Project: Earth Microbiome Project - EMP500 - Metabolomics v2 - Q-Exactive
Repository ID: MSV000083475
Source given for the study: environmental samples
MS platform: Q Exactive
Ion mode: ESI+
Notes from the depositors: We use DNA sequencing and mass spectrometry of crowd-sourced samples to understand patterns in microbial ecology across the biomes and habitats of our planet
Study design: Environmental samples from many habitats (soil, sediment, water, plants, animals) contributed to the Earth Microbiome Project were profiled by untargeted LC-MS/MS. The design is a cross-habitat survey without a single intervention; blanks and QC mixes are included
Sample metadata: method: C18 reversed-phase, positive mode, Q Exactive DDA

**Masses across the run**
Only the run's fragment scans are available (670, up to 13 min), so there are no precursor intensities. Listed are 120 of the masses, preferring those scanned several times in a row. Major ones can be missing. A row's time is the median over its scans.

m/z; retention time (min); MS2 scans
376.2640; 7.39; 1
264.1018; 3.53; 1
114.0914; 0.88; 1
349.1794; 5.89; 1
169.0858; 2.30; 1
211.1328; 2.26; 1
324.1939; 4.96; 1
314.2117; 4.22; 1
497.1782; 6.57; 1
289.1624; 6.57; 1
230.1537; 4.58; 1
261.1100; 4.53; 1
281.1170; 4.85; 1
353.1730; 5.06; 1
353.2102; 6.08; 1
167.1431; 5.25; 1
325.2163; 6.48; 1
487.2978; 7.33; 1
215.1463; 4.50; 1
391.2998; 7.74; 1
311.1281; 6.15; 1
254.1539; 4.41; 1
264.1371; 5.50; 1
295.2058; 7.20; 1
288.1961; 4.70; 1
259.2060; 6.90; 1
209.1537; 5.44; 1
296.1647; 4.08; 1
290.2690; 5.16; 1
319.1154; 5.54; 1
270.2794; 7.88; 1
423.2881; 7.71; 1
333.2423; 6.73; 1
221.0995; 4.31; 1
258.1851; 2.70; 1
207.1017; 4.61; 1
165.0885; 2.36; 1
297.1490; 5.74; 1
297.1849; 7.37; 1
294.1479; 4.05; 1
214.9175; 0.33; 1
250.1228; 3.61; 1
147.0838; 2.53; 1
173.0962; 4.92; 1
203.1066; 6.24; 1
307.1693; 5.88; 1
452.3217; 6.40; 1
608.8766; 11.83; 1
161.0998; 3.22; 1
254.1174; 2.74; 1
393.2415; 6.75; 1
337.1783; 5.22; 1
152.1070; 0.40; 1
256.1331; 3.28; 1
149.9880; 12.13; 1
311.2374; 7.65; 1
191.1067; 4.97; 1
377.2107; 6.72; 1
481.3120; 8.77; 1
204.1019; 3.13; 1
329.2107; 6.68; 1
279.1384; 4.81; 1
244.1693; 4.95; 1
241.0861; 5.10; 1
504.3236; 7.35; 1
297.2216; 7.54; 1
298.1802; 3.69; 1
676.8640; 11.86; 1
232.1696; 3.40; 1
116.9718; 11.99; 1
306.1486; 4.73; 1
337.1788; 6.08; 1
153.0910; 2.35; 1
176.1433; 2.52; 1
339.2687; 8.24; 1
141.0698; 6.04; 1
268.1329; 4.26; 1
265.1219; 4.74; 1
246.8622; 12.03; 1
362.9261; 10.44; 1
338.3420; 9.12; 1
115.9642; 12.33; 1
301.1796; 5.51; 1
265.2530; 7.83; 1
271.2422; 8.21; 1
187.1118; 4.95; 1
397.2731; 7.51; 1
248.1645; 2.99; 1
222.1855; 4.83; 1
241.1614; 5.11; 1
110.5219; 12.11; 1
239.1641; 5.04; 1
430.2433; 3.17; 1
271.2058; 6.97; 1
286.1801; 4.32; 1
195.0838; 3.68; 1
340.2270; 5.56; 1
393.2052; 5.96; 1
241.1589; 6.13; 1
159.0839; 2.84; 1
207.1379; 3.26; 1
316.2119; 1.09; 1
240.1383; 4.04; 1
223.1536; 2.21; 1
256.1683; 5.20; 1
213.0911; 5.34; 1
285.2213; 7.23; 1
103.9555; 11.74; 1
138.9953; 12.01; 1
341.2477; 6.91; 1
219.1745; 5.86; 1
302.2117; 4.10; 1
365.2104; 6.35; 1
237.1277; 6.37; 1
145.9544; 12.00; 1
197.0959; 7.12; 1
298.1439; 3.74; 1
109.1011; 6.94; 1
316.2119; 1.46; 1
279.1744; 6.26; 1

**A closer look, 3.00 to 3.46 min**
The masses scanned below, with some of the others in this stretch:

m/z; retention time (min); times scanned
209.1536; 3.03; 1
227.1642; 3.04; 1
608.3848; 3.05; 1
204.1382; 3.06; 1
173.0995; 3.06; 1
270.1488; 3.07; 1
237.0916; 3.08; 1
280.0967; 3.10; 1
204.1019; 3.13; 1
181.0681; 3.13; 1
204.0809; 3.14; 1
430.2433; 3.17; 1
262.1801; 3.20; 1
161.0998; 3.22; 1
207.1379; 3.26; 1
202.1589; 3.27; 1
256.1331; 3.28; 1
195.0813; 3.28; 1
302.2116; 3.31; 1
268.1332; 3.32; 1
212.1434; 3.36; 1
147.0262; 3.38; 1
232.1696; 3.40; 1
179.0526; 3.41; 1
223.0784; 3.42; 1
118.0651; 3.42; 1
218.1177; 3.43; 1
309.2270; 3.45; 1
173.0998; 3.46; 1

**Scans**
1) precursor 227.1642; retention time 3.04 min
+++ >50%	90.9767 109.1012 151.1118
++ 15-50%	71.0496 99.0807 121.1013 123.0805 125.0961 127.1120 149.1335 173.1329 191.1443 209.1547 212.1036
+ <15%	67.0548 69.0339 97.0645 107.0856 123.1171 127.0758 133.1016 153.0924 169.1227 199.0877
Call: Losses from the precursor: H2O to 209.1547, 3 H2O to 173.1329. Likely formula C13H22O3 ([M+H]+, ion C13H23O3+). Confidence 0.84.

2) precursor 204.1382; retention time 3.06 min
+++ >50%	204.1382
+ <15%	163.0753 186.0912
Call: Tentative composition C13H18NO+. This ion alone may not settle the call.

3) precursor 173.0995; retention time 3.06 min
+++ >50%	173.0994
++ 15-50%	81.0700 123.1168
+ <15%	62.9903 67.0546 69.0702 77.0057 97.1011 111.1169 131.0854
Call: Composition C9H17OS+; not identified further. Confidence 0.99.

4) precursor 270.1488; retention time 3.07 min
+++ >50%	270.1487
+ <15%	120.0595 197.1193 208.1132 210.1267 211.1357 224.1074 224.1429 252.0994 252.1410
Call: Losses from the precursor: CH2O2 to 224.1429, C2H6O to 224.1074, C2H4O2 to 210.1267. Likely formula C17H19NO2 ([M+H]+, ion C17H20NO2+).

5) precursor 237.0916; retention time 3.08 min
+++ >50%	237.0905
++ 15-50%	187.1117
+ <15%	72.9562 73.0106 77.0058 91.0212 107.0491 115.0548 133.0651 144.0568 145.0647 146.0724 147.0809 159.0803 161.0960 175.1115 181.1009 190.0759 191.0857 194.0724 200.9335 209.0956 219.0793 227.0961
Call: Losses from the precursor: CO to 209.0956, CH2O2 to 191.0857. Composition C16H13O2+; not identified further. Possibly formed in the source.

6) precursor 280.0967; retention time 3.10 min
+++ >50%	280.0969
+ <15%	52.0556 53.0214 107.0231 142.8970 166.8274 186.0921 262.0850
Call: Losses from the precursor: H2O to 262.0850. Tentative composition C17H14NO3+.

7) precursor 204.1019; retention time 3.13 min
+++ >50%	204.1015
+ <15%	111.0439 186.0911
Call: Losses from the precursor: H2O to 186.0911. Likely formula C12H13NO2 ([M+H]+, ion C12H14NO2+). A better scan would help confirm this. Confidence 0.80.
Ranked candidates for C12H13NO2 [M+H]+: Indole-3-butyric acid, O=C(O)CCCc1c[nH]c2ccccc12 0.31; none of these 0.69

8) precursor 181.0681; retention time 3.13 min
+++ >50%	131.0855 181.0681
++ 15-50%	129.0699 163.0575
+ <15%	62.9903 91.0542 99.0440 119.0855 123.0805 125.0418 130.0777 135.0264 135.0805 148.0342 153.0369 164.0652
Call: Composition C10H13OS+; not identified further. Confidence 0.99.

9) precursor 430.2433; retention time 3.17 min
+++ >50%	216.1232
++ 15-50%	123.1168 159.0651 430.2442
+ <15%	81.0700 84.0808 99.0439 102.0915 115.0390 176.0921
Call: [M+H]+ of C21H35NO8, probably COC(=O)CCC(=O)OCCN1C(C)(C)CC(OC(=O)CCC(=O)OC)CC1(C)C. Confidence 0.77.
Ranked candidates for C21H35NO8 [M+H]+: COC(=O)CCC(=O)OCCN1C(C)(C)CC(OC(=O)CCC(=O)OC)CC1(C)C 0.77; none of these 0.23

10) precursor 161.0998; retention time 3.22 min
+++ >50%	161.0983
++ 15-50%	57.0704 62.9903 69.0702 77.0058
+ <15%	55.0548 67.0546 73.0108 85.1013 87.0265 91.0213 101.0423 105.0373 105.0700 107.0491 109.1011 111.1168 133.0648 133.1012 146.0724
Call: Likely formula C8H16OS ([M+H]+, ion C8H17OS+). Confidence 0.83.
Ranked candidates for C8H16OS [M+H]+: 1-sulfinyloctane, CCCCCCCC=S=O 0.11; 3-butyl-1-oxido-2,3,4,5-tetrahydrothiophen-1-ium, CCCCC1CC[S+]([O-])C1 0.04; 2,4,6-trimethylthiane 1-oxide, CC1CC(C)S(=O)C(C)C1 0.04; none of these 0.81

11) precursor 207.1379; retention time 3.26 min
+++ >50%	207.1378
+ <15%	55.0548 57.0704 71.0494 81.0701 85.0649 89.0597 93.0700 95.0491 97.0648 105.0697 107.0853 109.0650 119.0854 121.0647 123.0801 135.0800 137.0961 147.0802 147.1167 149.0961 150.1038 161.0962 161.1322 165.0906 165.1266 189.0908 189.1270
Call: Composition C13H19O2+; not identified further. Confidence 1.00.

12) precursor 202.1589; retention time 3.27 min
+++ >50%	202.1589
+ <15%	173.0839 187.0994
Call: Tentative composition C14H20N+. This ion alone may not settle the call.

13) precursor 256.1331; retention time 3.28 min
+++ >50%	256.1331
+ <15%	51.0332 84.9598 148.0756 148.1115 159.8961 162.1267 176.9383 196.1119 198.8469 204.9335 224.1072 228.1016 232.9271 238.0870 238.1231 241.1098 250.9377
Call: Losses from the precursor: H2O to 238.1231, CH4O to 224.1072. Likely formula C16H17NO2 ([M+H]+, ion C16H18NO2+). Confidence 0.87.
Ranked candidates: Norpluviine, COc1cc2c(cc1O)CN1CCC3=CCC(O)C2C31 as [M+H-H2O]+ 0.13; methyl 2-(2,3-dimethylanilino)benzoate, COC(=O)c1ccccc1Nc1cccc(C)c1C as [M+H]+ 0.08; none of these 0.79

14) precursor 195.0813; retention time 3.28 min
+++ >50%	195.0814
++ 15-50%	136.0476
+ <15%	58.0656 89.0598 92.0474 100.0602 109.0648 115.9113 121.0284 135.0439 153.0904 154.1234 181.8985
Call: Composition C9H16NaOS+; not identified further. This ion alone may not settle the call.

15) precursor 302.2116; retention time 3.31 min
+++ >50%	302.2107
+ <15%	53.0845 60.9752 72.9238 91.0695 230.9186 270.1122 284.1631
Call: Tentative composition C19H28NO2+. A better scan would help confirm this.

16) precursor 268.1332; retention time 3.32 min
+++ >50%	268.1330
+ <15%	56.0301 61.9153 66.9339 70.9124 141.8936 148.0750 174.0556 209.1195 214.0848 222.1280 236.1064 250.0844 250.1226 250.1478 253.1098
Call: Composition C17H18NO2+; not identified further. Confidence 0.98.

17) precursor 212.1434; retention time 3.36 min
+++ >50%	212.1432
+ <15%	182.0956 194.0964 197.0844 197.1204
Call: Likely formula C15H17N ([M+H]+, ion C15H18N+).

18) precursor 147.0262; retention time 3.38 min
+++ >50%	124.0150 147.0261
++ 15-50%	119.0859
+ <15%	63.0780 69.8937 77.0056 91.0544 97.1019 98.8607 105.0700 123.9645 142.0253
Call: Tentative composition C9H7S+. Possibly formed in the source. Some main peaks are unassigned, so the spectrum may be mixed.

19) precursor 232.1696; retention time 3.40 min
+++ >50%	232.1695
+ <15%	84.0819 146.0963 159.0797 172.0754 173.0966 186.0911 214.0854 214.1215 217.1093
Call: Losses from the precursor: C3H9N to 173.0966. Likely formula C15H21NO ([M+H]+, ion C15H22NO+). Confidence 0.79.
Ranked candidates for C15H21NO [M+H]+: Metazocine, CC1C2Cc3ccc(O)cc3C1(C)CCN2C 0.43; CCC12CCN(C)C(Cc3ccc(O)cc31)C2 0.04; none of these 0.53

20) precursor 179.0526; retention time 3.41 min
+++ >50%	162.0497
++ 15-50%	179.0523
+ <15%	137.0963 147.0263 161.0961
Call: Likely formula C10H10OS ([M+H]+, ion C10H11OS+). Confidence 0.73.

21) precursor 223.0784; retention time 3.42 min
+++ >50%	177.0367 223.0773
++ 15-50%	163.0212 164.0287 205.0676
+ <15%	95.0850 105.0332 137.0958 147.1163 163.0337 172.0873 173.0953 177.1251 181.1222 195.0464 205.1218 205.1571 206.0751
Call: Losses from the precursor: H2O to 205.0676, C2H6O to 177.0367. Likely formula C12H14O2S ([M+H]+, ion C12H15O2S+). Confidence 0.71.

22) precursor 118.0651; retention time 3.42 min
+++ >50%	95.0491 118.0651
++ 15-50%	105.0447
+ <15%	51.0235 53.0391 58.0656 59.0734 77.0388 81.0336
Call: Tentative composition C8H8N+.

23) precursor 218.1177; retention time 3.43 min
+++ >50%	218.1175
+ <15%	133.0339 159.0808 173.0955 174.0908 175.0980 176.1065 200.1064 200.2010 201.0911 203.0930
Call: Composition C13H16NO2+; not identified further. Confidence 0.99.

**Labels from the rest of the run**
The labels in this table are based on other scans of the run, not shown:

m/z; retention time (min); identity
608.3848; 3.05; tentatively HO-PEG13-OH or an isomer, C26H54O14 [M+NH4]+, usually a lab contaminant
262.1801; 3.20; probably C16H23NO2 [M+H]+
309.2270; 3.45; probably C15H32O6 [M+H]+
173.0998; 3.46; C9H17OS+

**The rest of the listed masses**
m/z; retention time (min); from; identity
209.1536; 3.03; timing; probably [M+H-H2O]+ of the molecule that gives 227.1642 (C13H22O3)
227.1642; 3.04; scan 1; probably C13H22O3 [M+H]+
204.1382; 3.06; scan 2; tentatively C13H18NO+
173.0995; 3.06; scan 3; C9H17OS+
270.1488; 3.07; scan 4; probably C17H19NO2 [M+H]+
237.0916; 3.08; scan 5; probably C16H13O2+
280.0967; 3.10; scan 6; tentatively C17H14NO3+
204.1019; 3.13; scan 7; probably C12H13NO2 [M+H]+
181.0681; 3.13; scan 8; C10H13OS+
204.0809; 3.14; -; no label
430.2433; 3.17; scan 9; likely COC(=O)CCC(=O)OCCN1C(C)(C)CC(OC(=O)CCC(=O)OC)CC1(C)C, C21H35NO8 [M+H]+, usually a lab contaminant
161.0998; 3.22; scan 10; probably C8H16OS [M+H]+
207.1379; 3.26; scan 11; C13H19O2+
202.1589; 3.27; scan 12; tentatively C14H20N+
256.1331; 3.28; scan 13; probably C16H17NO2 [M+H]+
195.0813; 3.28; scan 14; probably C9H16NaOS+
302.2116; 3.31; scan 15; tentatively C19H28NO2+
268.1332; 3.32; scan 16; C17H18NO2+
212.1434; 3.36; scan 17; probably C15H17N [M+H]+
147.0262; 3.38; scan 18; tentatively C9H7S+ (the spectrum may be mixed)
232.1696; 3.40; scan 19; probably C15H21NO [M+H]+
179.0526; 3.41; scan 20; probably C10H10OS [M+H]+
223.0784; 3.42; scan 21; probably C12H14O2S [M+H]+
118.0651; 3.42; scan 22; tentatively C8H8N+
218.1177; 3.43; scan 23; C13H16NO2+

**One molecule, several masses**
- At 3.04 min, 2 masses probably come from one molecule, C13H22O3: 227.1642 [M+H]+ and 209.1536 [M+H-H2O]+.